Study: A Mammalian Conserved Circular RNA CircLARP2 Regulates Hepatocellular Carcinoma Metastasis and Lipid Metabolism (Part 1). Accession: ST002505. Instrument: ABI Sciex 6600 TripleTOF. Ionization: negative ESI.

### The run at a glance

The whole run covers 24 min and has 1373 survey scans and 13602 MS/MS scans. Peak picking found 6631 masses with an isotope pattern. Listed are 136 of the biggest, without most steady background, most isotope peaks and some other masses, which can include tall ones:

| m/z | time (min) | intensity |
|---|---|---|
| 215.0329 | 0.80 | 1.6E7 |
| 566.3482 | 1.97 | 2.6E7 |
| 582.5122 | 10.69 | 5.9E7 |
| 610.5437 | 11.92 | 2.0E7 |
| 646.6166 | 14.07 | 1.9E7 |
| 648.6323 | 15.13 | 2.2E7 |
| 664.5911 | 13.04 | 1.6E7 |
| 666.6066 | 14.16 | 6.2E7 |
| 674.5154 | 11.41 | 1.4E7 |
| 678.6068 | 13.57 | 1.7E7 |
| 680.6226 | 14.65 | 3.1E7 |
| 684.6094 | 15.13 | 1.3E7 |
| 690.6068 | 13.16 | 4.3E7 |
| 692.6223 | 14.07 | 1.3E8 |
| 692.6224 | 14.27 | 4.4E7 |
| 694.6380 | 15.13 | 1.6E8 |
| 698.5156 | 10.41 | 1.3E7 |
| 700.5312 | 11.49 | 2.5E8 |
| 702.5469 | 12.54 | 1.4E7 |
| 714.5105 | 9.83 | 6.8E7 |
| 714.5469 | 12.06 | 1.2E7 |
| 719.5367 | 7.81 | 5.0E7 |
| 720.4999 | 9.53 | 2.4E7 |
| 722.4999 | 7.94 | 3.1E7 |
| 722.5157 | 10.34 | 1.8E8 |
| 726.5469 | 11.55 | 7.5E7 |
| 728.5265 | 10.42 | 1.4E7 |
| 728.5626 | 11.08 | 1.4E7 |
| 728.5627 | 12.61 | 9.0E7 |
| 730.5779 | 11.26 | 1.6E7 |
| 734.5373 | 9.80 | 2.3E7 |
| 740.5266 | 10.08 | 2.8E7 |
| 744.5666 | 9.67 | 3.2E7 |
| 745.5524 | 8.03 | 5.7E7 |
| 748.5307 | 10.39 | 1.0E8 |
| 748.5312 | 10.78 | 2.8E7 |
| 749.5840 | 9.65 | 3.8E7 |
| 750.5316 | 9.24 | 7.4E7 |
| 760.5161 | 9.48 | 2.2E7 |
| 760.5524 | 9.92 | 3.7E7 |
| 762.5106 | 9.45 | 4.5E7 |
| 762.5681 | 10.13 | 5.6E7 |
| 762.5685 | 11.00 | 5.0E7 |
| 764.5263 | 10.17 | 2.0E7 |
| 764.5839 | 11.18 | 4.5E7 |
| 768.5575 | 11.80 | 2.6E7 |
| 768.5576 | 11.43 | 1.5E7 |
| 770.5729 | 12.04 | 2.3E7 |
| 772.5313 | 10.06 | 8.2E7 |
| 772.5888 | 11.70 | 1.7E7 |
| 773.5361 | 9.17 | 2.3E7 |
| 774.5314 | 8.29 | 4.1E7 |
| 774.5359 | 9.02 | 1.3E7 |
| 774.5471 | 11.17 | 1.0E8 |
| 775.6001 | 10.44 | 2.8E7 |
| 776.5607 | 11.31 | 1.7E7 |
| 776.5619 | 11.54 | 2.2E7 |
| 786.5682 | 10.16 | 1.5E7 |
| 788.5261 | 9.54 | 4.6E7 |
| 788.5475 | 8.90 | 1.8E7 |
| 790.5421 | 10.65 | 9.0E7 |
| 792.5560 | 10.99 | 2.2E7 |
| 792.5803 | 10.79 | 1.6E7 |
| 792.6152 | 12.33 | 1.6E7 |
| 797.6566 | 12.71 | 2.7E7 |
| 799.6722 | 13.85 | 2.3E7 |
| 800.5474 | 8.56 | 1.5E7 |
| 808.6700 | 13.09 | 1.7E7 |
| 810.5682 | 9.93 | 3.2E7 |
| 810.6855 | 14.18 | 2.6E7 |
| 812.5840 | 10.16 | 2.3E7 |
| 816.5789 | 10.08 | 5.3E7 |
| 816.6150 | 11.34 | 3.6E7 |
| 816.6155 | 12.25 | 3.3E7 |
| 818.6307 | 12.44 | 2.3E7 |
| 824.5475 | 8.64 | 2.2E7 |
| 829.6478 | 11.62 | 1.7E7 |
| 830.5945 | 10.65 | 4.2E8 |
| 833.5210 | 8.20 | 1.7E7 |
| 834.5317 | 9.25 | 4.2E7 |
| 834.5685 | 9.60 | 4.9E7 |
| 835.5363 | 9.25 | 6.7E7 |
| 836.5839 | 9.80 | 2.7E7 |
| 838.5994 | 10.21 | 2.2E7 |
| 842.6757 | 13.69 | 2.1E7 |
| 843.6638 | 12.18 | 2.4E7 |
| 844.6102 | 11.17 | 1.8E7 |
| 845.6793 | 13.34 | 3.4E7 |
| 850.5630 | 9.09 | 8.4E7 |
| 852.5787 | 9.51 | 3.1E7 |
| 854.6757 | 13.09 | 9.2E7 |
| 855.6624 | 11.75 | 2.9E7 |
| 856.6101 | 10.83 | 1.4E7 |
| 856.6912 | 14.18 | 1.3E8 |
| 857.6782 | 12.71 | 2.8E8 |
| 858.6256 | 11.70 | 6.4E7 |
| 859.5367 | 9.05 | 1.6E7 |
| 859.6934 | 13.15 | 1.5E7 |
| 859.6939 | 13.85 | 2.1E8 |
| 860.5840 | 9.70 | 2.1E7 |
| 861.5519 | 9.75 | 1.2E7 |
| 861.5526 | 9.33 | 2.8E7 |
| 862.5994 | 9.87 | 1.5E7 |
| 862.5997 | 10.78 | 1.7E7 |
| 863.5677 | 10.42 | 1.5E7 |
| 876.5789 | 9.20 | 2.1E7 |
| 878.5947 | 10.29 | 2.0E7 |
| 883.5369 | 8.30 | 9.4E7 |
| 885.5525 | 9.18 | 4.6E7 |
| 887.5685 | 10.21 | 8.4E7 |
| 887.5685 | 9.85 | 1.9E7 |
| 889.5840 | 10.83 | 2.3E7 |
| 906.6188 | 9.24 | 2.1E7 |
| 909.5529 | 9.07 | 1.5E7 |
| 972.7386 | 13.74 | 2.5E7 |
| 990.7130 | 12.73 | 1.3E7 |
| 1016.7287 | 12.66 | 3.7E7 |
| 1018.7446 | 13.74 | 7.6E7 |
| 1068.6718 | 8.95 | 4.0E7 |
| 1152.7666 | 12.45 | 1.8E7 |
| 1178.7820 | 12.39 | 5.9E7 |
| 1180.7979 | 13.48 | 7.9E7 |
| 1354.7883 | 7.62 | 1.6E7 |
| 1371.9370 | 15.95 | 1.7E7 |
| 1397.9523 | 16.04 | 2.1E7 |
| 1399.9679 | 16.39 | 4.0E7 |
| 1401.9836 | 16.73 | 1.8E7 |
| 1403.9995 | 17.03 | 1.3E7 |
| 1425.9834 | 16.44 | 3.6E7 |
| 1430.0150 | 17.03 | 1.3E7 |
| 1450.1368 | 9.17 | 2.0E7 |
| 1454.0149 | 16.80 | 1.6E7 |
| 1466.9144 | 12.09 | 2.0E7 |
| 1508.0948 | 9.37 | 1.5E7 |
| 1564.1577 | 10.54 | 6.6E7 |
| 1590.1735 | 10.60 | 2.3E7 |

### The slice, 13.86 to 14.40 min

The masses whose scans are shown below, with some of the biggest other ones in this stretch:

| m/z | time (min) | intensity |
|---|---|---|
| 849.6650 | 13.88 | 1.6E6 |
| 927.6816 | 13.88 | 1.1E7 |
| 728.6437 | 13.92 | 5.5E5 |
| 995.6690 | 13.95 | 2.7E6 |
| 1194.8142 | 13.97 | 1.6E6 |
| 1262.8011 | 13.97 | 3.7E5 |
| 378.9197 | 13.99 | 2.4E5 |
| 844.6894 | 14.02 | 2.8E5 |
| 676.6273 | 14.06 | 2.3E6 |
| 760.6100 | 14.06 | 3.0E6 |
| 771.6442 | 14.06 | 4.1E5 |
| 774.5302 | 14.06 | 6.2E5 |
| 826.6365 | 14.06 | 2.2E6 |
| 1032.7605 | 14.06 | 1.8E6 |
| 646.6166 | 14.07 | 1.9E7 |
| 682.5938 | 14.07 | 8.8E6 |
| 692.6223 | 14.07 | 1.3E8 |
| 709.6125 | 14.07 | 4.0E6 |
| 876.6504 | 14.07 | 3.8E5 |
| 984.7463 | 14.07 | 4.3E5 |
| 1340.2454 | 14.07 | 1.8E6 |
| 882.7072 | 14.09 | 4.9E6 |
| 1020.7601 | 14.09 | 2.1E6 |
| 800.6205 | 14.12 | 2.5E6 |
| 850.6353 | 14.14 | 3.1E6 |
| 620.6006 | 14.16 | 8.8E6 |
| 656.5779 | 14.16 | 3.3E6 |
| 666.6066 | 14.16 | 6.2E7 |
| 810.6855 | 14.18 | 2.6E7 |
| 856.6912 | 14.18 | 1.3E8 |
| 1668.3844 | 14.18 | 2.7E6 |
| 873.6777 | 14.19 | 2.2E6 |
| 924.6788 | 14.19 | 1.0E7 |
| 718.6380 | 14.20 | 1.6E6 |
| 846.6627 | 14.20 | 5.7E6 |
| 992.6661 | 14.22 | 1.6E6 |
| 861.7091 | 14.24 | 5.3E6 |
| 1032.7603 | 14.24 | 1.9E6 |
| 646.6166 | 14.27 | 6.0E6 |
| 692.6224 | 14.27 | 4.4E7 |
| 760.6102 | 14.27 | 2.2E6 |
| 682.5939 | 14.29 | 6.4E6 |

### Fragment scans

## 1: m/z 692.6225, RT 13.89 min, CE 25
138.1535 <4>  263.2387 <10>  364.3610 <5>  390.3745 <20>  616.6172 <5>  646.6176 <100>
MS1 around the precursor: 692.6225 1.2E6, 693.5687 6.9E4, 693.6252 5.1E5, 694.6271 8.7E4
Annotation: Composition C43H82NO5-; not identified further. (p = 1.00). Class: Sphingolipids.
Annotated peaks:
- 646.6176 C42H80NO3- (loss of CH2O2)
- 390.3745 C26H48NO-
- 263.2387 C18H31O-

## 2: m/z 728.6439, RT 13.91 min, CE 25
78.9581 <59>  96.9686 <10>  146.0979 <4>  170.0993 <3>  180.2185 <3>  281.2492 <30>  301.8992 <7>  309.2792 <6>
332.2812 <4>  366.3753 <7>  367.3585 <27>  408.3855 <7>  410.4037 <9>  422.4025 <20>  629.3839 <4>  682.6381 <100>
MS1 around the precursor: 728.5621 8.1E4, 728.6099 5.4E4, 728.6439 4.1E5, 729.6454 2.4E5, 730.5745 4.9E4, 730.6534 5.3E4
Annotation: Composition C43H86NO7-; not identified further. (p = 0.98). Class: Sphingolipids.
Annotated peaks:
- 682.6381 C42H84NO5- (loss of CH2O2)
- 422.4025 C27H52NO2-
- 408.3855 C26H50NO2-
- 367.3585 C24H47O2-
- 366.3753 C24H48NO-
- 332.2812 C18H38NO4-
- 281.2492 C18H33O2-

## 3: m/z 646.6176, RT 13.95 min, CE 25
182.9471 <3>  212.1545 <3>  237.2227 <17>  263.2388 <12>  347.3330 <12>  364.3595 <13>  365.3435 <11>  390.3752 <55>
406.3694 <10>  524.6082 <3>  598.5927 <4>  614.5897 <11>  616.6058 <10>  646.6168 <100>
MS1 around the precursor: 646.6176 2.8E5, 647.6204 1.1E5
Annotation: Elutes with scan 1, and together they fit one molecule, C42H81NO3, as [M+HCOO]- there and [M-H]- here. That would make the ion C42H80NO3-.
Annotated peaks:
- 646.6168 C42H80NO3- (precursor)
- 616.6058 C41H78NO2- (loss of CH2O)
- 614.5897 C41H76NO2- (loss of CH4O)
- 406.3694 C26H48NO2-
- 390.3752 C26H48NO-
- 365.3435 C24H45O2-
- 364.3595 C24H46NO-
- 347.3330 C24H43O-
- 263.2388 C18H31O-
- 237.2227 C16H29O-

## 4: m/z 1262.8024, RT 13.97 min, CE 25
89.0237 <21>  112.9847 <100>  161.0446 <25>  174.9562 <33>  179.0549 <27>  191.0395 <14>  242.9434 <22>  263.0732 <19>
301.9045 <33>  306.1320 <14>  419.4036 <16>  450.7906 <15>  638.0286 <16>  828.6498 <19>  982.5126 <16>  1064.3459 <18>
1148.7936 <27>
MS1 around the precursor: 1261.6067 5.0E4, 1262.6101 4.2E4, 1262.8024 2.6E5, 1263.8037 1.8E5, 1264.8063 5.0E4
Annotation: Ion formula probably C63H117NNaO22-. Another ion of the same compound would help confirm this.

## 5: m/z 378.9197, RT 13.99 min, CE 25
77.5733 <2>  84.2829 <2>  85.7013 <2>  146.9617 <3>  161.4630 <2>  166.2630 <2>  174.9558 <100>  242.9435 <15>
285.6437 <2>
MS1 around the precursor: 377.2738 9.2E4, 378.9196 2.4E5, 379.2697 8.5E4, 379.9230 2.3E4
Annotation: Likely inorganic or metal-containing ion. (p = 0.80)

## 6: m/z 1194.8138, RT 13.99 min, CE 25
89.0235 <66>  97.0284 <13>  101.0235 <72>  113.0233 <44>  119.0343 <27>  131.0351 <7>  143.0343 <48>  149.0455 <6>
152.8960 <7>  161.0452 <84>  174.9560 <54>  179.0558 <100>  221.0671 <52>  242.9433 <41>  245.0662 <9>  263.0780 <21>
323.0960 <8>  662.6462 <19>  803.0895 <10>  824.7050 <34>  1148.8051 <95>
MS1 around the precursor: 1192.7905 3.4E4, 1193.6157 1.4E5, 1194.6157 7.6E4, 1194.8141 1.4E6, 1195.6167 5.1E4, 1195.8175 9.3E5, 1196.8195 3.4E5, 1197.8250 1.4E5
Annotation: Ion formula probably C62H116NO20-. A better scan would help confirm this.

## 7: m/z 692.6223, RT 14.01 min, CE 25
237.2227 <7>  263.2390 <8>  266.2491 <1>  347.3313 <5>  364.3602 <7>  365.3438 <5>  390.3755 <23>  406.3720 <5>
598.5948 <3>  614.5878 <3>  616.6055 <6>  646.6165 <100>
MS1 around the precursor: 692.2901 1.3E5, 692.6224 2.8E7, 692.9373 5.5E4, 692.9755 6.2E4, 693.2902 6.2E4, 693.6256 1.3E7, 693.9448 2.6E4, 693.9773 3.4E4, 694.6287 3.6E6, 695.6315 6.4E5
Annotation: Composition C43H82NO5-; not identified further. (p = 1.00). Class: Sphingolipids.
Annotated peaks:
- 646.6165 C42H80NO3- (loss of CH2O2)
- 616.6055 C41H78NO2- (loss of C2H4O3)
- 390.3755 C26H48NO-
- 365.3438 C24H45O2-
- 364.3602 C24H46NO-
- 263.2390 C18H31O-
- 237.2227 C16H29O-

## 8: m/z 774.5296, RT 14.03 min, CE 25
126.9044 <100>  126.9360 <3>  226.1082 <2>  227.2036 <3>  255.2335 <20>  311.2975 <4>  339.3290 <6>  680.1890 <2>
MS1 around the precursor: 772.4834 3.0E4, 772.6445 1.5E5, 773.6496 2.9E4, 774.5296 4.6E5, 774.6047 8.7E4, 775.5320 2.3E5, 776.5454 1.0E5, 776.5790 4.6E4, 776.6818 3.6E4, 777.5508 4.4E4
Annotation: Ion formula probably C41H77NO10P-. A better scan would help confirm this. Some main peaks are unassigned, so the spectrum may be mixed.

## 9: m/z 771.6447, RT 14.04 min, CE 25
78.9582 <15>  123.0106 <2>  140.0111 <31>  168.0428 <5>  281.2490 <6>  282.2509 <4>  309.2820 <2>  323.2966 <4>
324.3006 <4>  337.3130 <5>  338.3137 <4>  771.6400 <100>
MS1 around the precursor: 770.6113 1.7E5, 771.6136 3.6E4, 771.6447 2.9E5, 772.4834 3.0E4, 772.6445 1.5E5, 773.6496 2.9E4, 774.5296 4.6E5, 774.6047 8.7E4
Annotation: Ion formula probably C44H88N2O6P-.

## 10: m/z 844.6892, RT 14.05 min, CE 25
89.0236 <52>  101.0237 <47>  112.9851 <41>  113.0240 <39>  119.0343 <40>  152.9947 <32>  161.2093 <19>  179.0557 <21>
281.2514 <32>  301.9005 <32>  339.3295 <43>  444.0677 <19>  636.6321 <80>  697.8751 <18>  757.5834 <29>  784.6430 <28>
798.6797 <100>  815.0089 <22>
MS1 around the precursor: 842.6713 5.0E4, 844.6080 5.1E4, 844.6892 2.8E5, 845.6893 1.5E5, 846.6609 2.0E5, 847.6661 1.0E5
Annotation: Composition C48H94NO10-; not identified further.

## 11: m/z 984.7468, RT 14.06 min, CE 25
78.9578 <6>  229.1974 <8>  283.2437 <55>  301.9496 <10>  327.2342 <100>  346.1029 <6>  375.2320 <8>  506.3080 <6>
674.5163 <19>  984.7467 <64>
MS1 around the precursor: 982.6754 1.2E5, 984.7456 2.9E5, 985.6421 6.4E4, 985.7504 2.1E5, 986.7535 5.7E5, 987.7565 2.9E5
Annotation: C59H103NO8P-; most likely C59H104NO8P as [M-H]-. No structure assigned. (p = 0.83). Class: Glycerophospholipids.
Annotated peaks:
- 984.7467 C59H103NO8P- (precursor)
- 506.3080 C35H40NO2-
- 375.2320 C19H36O5P-
- 327.2342 C22H31O2-
- 283.2437 C21H31-
- 229.1974 C17H25-

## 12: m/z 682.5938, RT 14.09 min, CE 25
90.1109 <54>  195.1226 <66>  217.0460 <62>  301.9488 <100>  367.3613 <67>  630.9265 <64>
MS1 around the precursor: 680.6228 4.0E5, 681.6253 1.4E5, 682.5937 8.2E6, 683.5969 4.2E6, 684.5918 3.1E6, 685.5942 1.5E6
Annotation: This mass peaks at the same time as that of scan 1, and together they fit one molecule, C42H81NO3, as [M+HCOO]- there and [M+Cl]- here. So this ion is probably C42H81ClNO3-.

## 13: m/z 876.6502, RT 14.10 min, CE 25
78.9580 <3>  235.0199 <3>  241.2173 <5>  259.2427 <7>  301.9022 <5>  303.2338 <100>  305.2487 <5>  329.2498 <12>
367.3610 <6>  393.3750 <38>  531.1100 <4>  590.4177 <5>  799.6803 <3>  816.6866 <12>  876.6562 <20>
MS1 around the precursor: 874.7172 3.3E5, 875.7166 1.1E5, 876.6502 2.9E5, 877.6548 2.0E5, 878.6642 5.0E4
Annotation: Ion formula probably C49H92NNaO8P-. Another ion of the same compound would help confirm this. (p = 0.60).
Annotated peaks:
- 876.6562 C49H92NNaO8P- (precursor)
- 590.4177 C29H62NNaO7P-
- 393.3750 C26H49O2-
- 329.2498 C22H33O2-
- 305.2487 C20H33O2-
- 303.2338 C20H31O2-
- 241.2173 C15H29O2-

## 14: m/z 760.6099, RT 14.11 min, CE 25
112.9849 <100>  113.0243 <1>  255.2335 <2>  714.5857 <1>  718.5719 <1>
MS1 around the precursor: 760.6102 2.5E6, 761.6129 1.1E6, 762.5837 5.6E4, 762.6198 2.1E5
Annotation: This mass peaks at the same time as that of scan 1, and the two masses fit one molecule, C42H81NO3, as [M+HCOO]- there and [M+HCOO+HCOONa]- here. The ion is then C44H83NNaO7-.

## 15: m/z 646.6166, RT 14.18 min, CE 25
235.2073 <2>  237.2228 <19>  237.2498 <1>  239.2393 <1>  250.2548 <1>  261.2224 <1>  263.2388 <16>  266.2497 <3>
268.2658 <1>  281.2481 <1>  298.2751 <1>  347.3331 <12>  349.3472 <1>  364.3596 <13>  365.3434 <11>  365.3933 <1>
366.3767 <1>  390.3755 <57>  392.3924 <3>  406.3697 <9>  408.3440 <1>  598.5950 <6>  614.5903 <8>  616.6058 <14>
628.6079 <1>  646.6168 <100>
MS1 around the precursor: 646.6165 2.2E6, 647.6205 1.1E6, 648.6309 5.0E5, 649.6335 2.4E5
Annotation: This mass peaks at the same time as that of scan 1, and together they fit one molecule, C42H81NO3, as [M+HCOO]- there and [M-H]- here. That would make the ion C42H80NO3-.
Annotated peaks:
- 646.6168 C42H80NO3- (precursor)
- 616.6058 C41H78NO2- (loss of CH2O)
- 614.5903 C41H76NO2- (loss of CH4O)
- 598.5950 C41H76NO- (loss of CH4O2)
- 406.3697 C26H48NO2-
- 390.3755 C26H48NO-
- 365.3434 C24H45O2-
- 364.3596 C24H46NO-
- 347.3331 C24H43O-
- 266.2497 C17H32NO-
- 263.2388 C18H31O-
- 237.2228 C16H29O-

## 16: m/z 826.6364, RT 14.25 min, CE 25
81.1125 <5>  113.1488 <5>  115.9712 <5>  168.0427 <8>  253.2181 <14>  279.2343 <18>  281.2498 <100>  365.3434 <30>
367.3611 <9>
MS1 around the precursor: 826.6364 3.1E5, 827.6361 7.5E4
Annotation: Composition C47H89NO8P-; not identified further. (p = 1.00). Class: Glycerophospholipids.
Annotated peaks:
- 365.3434 C24H45O2-
- 281.2498 C18H33O2-
- 279.2343 C18H31O2-
- 253.2181 C16H29O2-
- 168.0427 C4H11NO4P-

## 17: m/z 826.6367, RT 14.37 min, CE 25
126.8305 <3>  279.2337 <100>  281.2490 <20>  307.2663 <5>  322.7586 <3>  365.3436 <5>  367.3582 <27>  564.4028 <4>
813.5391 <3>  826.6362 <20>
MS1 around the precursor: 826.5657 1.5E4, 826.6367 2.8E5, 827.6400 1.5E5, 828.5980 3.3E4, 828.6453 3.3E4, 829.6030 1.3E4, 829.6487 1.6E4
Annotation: Composition C47H89NO8P-; not identified further. (p = 0.99). Class: Glycerophospholipids.
Annotated peaks:
- 826.6362 C47H89NO8P- (precursor)
- 367.3582 C24H47O2-
- 365.3436 C24H45O2-
- 281.2490 C18H33O2-
- 279.2337 C18H31O2-

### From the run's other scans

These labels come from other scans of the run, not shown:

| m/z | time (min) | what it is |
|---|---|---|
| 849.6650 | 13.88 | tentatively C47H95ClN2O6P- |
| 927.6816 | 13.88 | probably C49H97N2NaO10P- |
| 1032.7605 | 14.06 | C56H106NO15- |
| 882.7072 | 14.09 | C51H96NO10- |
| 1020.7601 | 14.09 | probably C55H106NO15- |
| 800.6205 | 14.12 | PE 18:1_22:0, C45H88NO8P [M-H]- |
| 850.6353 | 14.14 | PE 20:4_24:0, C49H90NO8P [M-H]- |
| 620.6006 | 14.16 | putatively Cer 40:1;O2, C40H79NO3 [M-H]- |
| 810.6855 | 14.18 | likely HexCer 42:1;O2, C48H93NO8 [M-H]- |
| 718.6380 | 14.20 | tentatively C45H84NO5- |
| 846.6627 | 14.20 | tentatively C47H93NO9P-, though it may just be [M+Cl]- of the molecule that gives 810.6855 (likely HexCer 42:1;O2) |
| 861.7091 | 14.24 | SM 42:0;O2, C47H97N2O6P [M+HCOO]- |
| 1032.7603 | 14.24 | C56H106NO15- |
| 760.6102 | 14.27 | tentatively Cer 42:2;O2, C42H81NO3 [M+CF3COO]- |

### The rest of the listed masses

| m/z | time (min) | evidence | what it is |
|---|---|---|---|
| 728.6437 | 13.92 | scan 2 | C43H86NO7- |
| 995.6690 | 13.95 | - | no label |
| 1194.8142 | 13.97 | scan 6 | tentatively C62H116NO20- |
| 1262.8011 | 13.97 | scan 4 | tentatively C63H117NNaO22- |
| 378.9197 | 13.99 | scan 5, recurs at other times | probably an inorganic or metal-containing ion (perhaps background, or a peak's tail) |
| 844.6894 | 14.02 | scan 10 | probably C48H94NO10- |
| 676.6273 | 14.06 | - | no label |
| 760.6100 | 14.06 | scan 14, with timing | probably [M+HCOO+HCOONa]- of the molecule that gives 692.6223 (C42H81NO3) |
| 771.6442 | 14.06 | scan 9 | tentatively C44H88N2O6P- |
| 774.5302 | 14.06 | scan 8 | tentatively C41H77NO10P- (the spectrum may be mixed) |
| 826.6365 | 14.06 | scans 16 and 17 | C47H89NO8P- |
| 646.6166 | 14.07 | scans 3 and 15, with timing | probably [M-H]- of the molecule that gives 692.6223 (C42H81NO3) |
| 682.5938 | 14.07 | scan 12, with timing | probably [M+Cl]- of the molecule that gives 692.6223 (C42H81NO3) |
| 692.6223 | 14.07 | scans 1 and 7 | C43H82NO5-, which with 646.6166, 682.5938, 709.6125 and 760.6100 fits [M+HCOO]- of C42H81NO3 |
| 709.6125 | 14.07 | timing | probably [M+NO3]- of the molecule that gives 692.6223 (C42H81NO3) |
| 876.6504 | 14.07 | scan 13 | tentatively C49H92NNaO8P- |
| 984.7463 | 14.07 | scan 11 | probably C59H104NO8P [M-H]- |
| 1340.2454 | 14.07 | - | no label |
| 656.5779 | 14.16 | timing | probably [M+Cl]- of the molecule that gives 620.6006 (putatively Cer 40:1;O2) |
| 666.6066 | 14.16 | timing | probably [M+HCOO]- of the molecule that gives 620.6006 (putatively Cer 40:1;O2) |
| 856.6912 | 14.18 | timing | probably [M+HCOO]- of the molecule that gives 810.6855 (likely HexCer 42:1;O2) |
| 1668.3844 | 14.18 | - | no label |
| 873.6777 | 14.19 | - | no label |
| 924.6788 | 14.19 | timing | probably [M+CF3COO]- of the molecule that gives 810.6855 (likely HexCer 42:1;O2) |
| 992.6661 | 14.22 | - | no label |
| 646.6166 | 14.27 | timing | probably [M-H]- of the molecule that gives 760.6102 (tentatively Cer 42:2;O2) |
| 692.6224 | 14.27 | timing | probably [M+HCOO]- of the molecule that gives 760.6102 (tentatively Cer 42:2;O2) |
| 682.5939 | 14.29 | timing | probably [M+Cl]- of the molecule that gives 760.6102 (tentatively Cer 42:2;O2) |

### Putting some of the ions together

- At 14.07 min, 5 masses probably come from one molecule, C42H81NO3: 692.6223 [M+HCOO]-, 646.6166 [M-H]-, 682.5938 [M+Cl]-, 709.6125 [M+NO3]- and 760.6100 [M+HCOO+HCOONa]-.
- At 14.16 min, 3 masses probably come from one molecule, putatively Cer 40:1;O2 (C40H79NO3): 620.6006 [M-H]-, 666.6066 [M+HCOO]- and 656.5779 [M+Cl]-.
- At 14.18 min, 3 masses probably come from one molecule, likely HexCer 42:1;O2 (C48H93NO8): 810.6855 [M-H]-, 856.6912 [M+HCOO]- and 924.6788 [M+CF3COO]-.
- At 14.27 min, 4 masses probably come from one molecule, tentatively Cer 42:2;O2 (C42H81NO3): 760.6102 [M+CF3COO]-, 646.6166 [M-H]-, 692.6224 [M+HCOO]- and 682.5939 [M+Cl]-.